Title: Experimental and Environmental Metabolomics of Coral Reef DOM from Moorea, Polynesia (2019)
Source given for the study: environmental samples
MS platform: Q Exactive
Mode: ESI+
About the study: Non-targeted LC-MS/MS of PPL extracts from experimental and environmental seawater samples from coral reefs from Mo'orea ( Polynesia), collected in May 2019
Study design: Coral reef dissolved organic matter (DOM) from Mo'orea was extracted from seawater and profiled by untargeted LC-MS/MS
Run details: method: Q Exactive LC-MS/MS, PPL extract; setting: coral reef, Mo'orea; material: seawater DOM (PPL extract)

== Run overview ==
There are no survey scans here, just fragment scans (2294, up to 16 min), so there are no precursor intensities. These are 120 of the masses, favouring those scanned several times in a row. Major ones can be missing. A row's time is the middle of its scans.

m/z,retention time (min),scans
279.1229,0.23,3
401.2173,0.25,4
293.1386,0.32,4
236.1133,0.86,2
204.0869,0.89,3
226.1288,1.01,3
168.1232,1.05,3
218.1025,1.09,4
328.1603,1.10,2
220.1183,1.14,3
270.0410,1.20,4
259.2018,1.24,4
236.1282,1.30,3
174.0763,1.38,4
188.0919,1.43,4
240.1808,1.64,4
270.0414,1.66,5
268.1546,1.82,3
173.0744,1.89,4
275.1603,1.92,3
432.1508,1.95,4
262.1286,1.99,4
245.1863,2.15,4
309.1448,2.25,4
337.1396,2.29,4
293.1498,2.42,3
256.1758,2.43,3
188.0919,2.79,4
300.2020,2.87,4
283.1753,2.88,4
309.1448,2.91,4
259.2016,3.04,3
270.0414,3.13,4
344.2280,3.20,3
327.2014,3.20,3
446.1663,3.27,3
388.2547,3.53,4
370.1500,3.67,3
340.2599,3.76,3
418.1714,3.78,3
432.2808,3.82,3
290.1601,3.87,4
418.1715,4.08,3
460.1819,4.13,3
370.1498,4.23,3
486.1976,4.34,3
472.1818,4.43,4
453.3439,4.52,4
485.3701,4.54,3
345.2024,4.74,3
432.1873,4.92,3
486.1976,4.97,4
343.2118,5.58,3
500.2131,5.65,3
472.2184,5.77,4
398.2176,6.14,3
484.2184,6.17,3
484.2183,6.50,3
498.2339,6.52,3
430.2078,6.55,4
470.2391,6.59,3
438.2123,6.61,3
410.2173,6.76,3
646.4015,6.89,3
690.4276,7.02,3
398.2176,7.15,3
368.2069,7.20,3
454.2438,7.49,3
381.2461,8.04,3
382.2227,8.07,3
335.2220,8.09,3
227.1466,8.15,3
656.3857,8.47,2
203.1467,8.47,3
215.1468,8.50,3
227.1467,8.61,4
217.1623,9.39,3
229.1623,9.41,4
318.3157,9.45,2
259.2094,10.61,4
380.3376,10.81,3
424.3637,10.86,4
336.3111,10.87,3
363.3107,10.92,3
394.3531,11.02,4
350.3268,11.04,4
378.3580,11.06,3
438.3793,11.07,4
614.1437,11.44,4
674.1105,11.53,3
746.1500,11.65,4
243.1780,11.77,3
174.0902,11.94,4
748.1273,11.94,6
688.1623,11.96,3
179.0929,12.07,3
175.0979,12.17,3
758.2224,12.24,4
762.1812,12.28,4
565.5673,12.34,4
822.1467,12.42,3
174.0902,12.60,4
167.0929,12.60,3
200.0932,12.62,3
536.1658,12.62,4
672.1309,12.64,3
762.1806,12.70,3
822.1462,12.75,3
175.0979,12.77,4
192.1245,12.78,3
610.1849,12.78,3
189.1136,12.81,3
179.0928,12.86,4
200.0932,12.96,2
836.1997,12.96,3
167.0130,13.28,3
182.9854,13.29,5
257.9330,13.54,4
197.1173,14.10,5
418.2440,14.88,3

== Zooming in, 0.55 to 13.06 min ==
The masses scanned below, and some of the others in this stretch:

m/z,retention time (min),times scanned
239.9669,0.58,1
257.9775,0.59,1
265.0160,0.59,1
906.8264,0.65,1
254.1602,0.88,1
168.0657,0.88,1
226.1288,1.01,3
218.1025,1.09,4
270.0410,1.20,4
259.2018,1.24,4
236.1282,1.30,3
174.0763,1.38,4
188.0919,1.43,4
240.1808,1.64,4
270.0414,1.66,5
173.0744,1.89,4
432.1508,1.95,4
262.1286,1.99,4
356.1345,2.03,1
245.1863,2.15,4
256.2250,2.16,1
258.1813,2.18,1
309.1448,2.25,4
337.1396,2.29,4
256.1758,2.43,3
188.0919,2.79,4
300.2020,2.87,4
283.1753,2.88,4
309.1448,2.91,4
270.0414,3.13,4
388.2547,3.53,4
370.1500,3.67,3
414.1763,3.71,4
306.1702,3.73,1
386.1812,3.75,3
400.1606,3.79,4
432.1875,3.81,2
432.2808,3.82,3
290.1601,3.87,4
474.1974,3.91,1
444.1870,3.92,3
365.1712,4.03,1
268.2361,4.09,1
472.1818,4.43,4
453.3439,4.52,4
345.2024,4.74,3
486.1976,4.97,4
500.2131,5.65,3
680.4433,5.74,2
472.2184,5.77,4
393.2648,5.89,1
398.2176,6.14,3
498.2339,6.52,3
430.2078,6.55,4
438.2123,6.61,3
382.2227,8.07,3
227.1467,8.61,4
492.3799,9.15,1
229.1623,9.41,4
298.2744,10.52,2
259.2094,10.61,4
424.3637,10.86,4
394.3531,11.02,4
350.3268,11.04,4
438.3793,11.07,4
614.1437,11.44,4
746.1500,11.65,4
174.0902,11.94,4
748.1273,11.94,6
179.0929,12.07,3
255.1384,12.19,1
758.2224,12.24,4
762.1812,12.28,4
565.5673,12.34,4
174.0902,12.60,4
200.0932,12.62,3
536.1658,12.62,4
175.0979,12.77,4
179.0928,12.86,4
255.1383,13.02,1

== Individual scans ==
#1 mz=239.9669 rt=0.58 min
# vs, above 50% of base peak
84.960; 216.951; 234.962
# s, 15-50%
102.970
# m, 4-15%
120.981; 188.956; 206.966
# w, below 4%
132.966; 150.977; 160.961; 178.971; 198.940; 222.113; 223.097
Likely inorganic or metal-containing ion.

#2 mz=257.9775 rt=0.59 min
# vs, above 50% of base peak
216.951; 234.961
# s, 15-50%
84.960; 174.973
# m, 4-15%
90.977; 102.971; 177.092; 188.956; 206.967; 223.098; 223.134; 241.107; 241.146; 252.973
Likely inorganic or metal-containing ion.

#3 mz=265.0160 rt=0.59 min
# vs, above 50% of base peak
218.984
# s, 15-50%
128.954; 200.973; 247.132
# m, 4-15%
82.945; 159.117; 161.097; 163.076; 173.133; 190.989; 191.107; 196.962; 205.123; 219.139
Likely inorganic or metal-containing ion. This scan alone may not settle the call.

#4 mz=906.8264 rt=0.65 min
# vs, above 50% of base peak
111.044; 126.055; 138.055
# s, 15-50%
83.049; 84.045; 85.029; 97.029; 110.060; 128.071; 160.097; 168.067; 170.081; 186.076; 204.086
By mass alone: 170.081 C8H12NO3+, 160.097 C7H14NO3+, 138.055 C7H8NO2+, 128.071 C6H10NO2+, 126.055 C6H8NO2+, 111.044 C6H7O2+, 110.060 C6H8NO+, 97.029 C5H5O2+, 85.029 C4H5O2+, 84.045 C4H6NO+, 83.049 C5H7O+. No confident formula. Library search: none.

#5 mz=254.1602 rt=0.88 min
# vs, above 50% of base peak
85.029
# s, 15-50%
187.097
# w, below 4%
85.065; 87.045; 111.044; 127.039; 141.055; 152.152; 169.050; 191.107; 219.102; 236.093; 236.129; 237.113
Ion C10H24NO6+, likely [M+NH4]+ of C10H20O6; structure open.
Peak formulas, by exact mass: 85.029 C4H5O2+; 187.097 C9H15O4+

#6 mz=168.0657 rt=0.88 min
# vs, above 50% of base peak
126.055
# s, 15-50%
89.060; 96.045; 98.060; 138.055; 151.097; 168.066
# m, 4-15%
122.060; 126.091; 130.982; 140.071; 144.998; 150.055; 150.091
Ion formula C8H10NO3+; adduct and structure open. May be an in-source fragment.
Peak formulas, by exact mass: 96.045 C5H6NO+; 98.060 C5H8NO+; 122.060 C7H8NO+; 126.055 C6H8NO2+; 138.055 C7H8NO2+; 140.071 C7H10NO2+; 150.055 C8H8NO2+; 168.066 C8H10NO3+ precursor

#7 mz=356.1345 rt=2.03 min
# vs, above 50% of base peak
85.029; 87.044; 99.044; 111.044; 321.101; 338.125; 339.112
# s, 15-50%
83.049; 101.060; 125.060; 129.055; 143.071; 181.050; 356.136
Ion formula C16H22NO8+; adduct and structure open.
Peak formulas, by exact mass: 83.049 C5H7O+; 85.029 C4H5O2+; 87.044 C4H7O2+; 99.044 C5H7O2+; 101.060 C5H9O2+; 111.044 C6H7O2+; 125.060 C7H9O2+; 129.055 C6H9O3+; 143.071 C7H11O3+; 181.050 C9H9O4+; 356.136 C16H22NO8+ precursor

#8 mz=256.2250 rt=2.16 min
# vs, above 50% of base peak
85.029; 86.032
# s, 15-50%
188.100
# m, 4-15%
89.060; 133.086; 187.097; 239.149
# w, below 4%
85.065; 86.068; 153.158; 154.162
No confident formula. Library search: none.

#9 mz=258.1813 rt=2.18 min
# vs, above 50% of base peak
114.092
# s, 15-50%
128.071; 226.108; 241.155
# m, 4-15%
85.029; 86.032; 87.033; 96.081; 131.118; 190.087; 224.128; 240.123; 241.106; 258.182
Best ion formula, uncertain: C12H24N3O3+.
Peak formulas, by exact mass: 85.029 C4H5O2+; 96.081 C6H10N+; 114.092 C6H12NO+; 128.071 C6H10NO2+; 131.118 C6H15N2O+; 241.155 C12H21N2O3+; 258.182 C12H24N3O3+ precursor

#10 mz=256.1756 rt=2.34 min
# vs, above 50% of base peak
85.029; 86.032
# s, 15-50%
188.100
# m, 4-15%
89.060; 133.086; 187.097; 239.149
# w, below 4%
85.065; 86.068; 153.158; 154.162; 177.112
Ion formula C10H26NO6+; adduct and structure open. This ion alone may not settle the call.
Peak formulas, by exact mass: 85.029 C4H5O2+; 89.060 C4H9O2+; 133.086 C6H13O3+; 239.149 C10H23O6+

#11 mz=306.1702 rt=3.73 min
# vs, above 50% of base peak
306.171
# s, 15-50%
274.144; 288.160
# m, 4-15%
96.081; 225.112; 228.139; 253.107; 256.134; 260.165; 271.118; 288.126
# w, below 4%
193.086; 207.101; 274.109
Ion C17H24NO4+, likely [M+H]+ of C17H23NO4; structure open.
Peak formulas, by exact mass: 96.081 C6H10N+; 193.086 C11H13O3+; 207.101 C12H15O3+; 225.112 C12H17O4+; 228.139 C15H18NO+; 256.134 C16H18NO2+; 260.165 C16H22NO2+; 274.144 C16H20NO3+; 288.160 C17H22NO3+; 306.171 C17H24NO4+ precursor

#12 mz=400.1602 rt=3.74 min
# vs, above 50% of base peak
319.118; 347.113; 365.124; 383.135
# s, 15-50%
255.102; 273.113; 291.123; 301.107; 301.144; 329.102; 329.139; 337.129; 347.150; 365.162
Ion formula C18H26NO9+; adduct and structure open.
Peak formulas, by exact mass: 255.102 C16H15O3+; 273.113 C16H17O4+; 291.123 C16H19O5+; 301.107 C17H17O5+; 319.118 C17H19O6+; 329.102 C18H17O6+; 337.129 C17H21O7+; 347.113 C18H19O7+; 365.124 C18H21O8+; 383.135 C18H23O9+

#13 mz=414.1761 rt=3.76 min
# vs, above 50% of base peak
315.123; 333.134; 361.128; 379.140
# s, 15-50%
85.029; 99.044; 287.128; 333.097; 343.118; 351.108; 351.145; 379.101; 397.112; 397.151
Ion C19H28NO9+, likely [M+NH4]+ of C19H24O9; structure open.
Peak formulas, by exact mass: 85.029 C4H5O2+; 99.044 C5H7O2+; 287.128 C17H19O4+; 315.123 C18H19O5+; 333.097 C17H17O7+; 333.134 C18H21O6+; 343.118 C19H19O6+; 351.108 C17H19O8+; 351.145 C18H23O7+; 361.128 C19H21O7+; 379.140 C19H23O8+; 397.151 C19H25O9+

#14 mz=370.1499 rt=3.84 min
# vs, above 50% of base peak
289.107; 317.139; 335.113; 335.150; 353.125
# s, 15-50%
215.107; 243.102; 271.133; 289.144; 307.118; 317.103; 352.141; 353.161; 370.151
Ion formula C17H24NO8+; adduct and structure open.
Peak formulas, by exact mass: 215.107 C14H15O2+; 243.102 C15H15O3+; 289.107 C16H17O5+; 307.118 C16H19O6+; 317.103 C17H17O6+; 335.113 C17H19O7+; 352.141 C17H22NO7+; 353.125 C17H21O8+; 370.151 C17H24NO8+ precursor

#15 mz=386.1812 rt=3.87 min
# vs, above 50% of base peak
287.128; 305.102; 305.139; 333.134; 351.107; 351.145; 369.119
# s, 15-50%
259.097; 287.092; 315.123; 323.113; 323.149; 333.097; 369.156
Ion C18H28NO8+, likely [M+NH4]+ of C18H24O8; structure open.
Peak formulas, by exact mass: 259.097 C15H15O4+; 287.092 C16H15O5+; 287.128 C17H19O4+; 305.102 C16H17O6+; 305.139 C17H21O5+; 315.123 C18H19O5+; 323.113 C16H19O7+; 323.149 C17H23O6+; 333.134 C18H21O6+; 351.145 C18H23O7+; 369.156 C18H25O8+

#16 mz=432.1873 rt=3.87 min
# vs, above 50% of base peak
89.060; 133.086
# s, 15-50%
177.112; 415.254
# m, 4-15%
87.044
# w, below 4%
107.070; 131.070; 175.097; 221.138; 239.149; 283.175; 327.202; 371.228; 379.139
Best ion formula, uncertain: C19H30NO10+.
Peak formulas, by exact mass: 87.044 C4H7O2+; 89.060 C4H9O2+; 133.086 C6H13O3+; 177.112 C8H17O4+

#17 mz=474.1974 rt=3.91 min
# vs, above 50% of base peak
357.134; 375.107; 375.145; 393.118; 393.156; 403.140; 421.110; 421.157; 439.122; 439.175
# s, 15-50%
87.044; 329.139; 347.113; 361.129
Ion formula C21H32NO11+; adduct and structure open.
Peak formulas, by exact mass: 87.044 C4H7O2+; 329.139 C19H21O5+; 347.113 C18H19O7+; 357.134 C20H21O6+; 361.129 C19H21O7+; 375.107 C19H19O8+; 375.145 C20H23O7+; 393.118 C19H21O9+; 393.156 C20H25O8+; 403.140 C21H23O8+; 421.157 C17H27NO11+•

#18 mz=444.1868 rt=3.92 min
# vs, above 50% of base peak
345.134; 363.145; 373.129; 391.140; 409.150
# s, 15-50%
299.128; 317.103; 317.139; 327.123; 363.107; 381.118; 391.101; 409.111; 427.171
Ion C20H30NO10+, likely [M+NH4]+ of C20H26O10; structure open.
Peak formulas, by exact mass: 299.128 C18H19O4+; 317.103 C17H17O6+; 317.139 C18H21O5+; 327.123 C19H19O5+; 345.134 C19H21O6+; 363.107 C18H19O8+; 363.145 C19H23O7+; 373.129 C20H21O7+; 381.118 C18H21O9+; 391.140 C20H23O8+; 409.150 C20H25O9+

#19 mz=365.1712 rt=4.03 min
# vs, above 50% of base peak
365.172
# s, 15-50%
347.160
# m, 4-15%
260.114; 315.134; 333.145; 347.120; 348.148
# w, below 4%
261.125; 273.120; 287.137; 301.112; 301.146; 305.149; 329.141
Ion C18H25N2O6+, likely [M+H]+ of C18H24N2O6; structure open.
Peak formulas, by exact mass: 260.114 C11H18NO6+; 261.125 C14H17N2O3+; 273.120 C12H19NO6+•; 287.137 C13H21NO6+•; 305.149 C16H21N2O4+; 315.134 C17H19N2O4+; 333.145 C17H21N2O5+; 347.160 C18H23N2O5+; 365.172 C18H25N2O6+ precursor

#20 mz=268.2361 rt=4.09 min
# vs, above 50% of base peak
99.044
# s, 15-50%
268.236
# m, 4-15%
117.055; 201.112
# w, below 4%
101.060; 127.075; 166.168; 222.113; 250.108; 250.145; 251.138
No confident formula. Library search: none.

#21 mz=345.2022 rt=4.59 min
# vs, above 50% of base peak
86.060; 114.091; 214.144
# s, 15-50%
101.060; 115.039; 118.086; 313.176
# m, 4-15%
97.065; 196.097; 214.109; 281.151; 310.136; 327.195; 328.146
Ion C16H29N2O6+, likely [M+H]+ of C16H28N2O6; structure open. Likely class: Carboxylic acids and derivatives.
Peak formulas, by exact mass: 86.060 C4H8NO+; 97.065 C6H9O+; 101.060 C5H9O2+; 114.091 C6H12NO+; 115.039 C5H7O3+; 118.086 C5H12NO2+; 196.097 C10H14NO3+; 214.109 C10H16NO4+; 214.144 C11H20NO3+; 313.176 C15H25N2O5+

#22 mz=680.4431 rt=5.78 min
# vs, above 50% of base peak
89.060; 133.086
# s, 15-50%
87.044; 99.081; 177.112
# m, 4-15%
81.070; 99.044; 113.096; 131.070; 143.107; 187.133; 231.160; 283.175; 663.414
Ion C30H66NO15+, likely [M+NH4]+ of C30H62O15; structure open. Likely class: Organooxygen compounds.
Ranked candidates for C30H62O15 [M+NH4]+: 0.10 CCC(COCCOCCOCCOCCO)(COCCOCCOCCOCCO)COCCOCCOCCOCCO (in silico); 0.04 OCCOCCOCCOCCOCCOCCOCCCCOCCOCCOCCOCCOCCOCCOCCO; 0.86 none of these
Peak formulas, by exact mass: 81.070 C6H9+; 87.044 C4H7O2+; 89.060 C4H9O2+; 99.044 C5H7O2+; 99.081 C6H11O+; 113.096 C7H13O+; 131.070 C6H11O3+; 133.086 C6H13O3+; 143.107 C8H15O2+; 177.112 C8H17O4+; 187.133 C10H19O3+; 231.160 C12H23O4+; 283.175 C12H27O7+

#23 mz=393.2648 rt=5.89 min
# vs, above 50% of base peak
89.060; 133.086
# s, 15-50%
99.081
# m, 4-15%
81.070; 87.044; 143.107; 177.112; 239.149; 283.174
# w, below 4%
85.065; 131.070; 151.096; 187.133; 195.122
Ion C23H37O5+; neutral C23H36O5, RDBE 6; structure open.
Peak formulas, by exact mass: 81.070 C6H9+; 87.044 C4H7O2+; 99.081 C6H11O+; 143.107 C8H15O2+

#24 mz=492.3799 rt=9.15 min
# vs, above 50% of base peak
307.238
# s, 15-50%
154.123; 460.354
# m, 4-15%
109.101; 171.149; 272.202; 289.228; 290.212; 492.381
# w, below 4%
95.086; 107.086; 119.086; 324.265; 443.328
Ion C28H50N3O4+, likely [M+H]+ of C28H49N3O4; structure open.
Peak formulas, by exact mass: 109.101 C8H13+; 154.123 C9H16NO+; 171.149 C9H19N2O+; 272.202 C18H26NO+; 289.228 C18H29N2O+; 290.212 C18H28NO2+; 307.238 C18H31N2O2+; 460.354 C27H46N3O3+; 492.381 C28H50N3O4+ precursor

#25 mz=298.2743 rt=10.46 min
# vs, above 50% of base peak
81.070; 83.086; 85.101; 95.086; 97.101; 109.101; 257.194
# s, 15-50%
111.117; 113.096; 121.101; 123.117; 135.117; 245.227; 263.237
Ion formula C18H36NO2+; adduct and structure open.
Peak formulas, by exact mass: 81.070 C6H9+; 83.086 C6H11+; 85.101 C6H13+; 95.086 C7H11+; 97.101 C7H13+; 109.101 C8H13+; 111.117 C8H15+; 113.096 C7H13O+; 121.101 C9H13+; 123.117 C9H15+; 135.117 C10H15+; 245.227 C18H29+; 263.237 C18H31O+

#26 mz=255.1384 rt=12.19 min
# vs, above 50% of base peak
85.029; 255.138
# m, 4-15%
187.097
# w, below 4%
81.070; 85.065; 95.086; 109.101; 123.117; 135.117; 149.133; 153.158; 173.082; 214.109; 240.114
Best ion formula, uncertain: C17H19O2+.
Peak formulas, by exact mass: 81.070 C6H9+; 85.029 C4H5O2+; 95.086 C7H11+; 109.101 C8H13+; 255.138 C17H19O2+ precursor

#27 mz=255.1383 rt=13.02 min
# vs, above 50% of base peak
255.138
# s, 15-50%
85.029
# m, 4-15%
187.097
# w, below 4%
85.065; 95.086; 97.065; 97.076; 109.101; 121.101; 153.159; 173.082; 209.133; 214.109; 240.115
Best ion formula, uncertain: C17H19O2+.
Peak formulas, by exact mass: 85.029 C4H5O2+; 255.138 C17H19O2+ precursor

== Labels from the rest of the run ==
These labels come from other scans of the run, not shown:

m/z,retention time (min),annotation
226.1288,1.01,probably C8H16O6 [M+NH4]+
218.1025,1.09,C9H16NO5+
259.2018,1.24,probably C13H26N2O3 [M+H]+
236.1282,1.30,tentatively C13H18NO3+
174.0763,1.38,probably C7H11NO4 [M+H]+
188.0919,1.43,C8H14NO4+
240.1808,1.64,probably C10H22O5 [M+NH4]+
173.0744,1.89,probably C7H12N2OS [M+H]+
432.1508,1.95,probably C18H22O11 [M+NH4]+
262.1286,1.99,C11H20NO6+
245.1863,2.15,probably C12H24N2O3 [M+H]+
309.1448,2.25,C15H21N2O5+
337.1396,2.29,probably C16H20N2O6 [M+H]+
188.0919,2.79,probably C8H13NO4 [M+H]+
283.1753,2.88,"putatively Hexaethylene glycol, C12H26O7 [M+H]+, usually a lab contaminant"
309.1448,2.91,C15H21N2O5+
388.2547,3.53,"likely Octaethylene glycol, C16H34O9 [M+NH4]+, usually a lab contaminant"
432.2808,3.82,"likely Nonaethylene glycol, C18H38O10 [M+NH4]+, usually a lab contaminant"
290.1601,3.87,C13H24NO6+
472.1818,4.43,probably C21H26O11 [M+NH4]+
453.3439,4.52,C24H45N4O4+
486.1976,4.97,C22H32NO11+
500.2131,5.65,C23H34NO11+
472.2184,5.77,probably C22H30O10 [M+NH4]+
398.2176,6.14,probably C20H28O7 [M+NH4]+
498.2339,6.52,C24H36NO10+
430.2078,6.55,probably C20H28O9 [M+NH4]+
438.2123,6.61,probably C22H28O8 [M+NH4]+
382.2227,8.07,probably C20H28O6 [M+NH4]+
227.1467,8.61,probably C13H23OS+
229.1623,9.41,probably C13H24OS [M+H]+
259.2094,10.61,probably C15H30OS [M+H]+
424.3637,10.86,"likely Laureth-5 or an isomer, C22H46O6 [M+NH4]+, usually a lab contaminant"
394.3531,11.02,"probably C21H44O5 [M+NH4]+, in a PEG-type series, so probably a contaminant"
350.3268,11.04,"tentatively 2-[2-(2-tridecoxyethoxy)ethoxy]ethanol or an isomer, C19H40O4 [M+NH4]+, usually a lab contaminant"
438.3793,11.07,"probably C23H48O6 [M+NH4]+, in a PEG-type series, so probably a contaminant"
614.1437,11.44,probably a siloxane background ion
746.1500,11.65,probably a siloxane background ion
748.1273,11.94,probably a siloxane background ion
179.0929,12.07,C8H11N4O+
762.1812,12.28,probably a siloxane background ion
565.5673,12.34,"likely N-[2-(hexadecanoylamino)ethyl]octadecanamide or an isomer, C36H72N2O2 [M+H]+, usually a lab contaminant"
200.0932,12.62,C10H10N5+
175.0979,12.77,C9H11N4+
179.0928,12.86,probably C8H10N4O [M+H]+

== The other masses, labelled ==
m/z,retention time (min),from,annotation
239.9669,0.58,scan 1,probably an inorganic or metal-containing ion
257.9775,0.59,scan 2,probably an inorganic or metal-containing ion
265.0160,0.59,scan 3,probably an inorganic or metal-containing ion
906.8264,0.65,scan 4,unassigned
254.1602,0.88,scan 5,probably C10H20O6 [M+NH4]+
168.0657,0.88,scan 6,C8H10NO3+
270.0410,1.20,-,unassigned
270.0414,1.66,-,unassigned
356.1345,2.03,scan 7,C16H22NO8+
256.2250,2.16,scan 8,unassigned
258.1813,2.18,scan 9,tentatively C12H24N3O3+
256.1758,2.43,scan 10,"probably C10H26NO6+, in a PEG-type series, so probably a contaminant"
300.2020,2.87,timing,"probably [M+NH4]+ of the molecule that gives 283.1753 (putatively Hexaethylene glycol), usually a lab contaminant"
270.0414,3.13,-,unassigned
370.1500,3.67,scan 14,C17H24NO8+
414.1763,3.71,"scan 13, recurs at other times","probably C19H24O9 [M+NH4]+ (perhaps background, or a peak's tail)"
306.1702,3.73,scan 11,probably C17H23NO4 [M+H]+
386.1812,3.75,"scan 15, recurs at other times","probably C18H24O8 [M+NH4]+ (perhaps background, or a peak's tail)"
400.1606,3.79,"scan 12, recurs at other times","C18H26NO9+ (perhaps background, or a peak's tail)"
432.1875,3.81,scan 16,tentatively C19H30NO10+
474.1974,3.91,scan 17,C21H32NO11+
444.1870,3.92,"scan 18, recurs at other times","probably C20H26O10 [M+NH4]+ (perhaps background, or a peak's tail)"
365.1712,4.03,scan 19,probably C18H24N2O6 [M+H]+
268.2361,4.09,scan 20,unassigned
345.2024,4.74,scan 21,probably C16H28N2O6 [M+H]+
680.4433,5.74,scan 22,"probably C30H62O15 [M+NH4]+, in a PEG-type series, so probably a contaminant"
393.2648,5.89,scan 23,C23H37O5+
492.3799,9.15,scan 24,probably C28H49N3O4 [M+H]+
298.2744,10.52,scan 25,C18H36NO2+
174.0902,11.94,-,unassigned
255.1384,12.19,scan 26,tentatively C17H19O2+
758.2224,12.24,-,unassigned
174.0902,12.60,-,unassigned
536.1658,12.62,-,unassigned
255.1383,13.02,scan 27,tentatively C17H19O2+

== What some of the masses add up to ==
- At 2.88 min, 2 masses probably come from one molecule, putatively Hexaethylene glycol (C12H26O7), usually a lab contaminant: 283.1753 [M+H]+ and 300.2020 [M+NH4]+.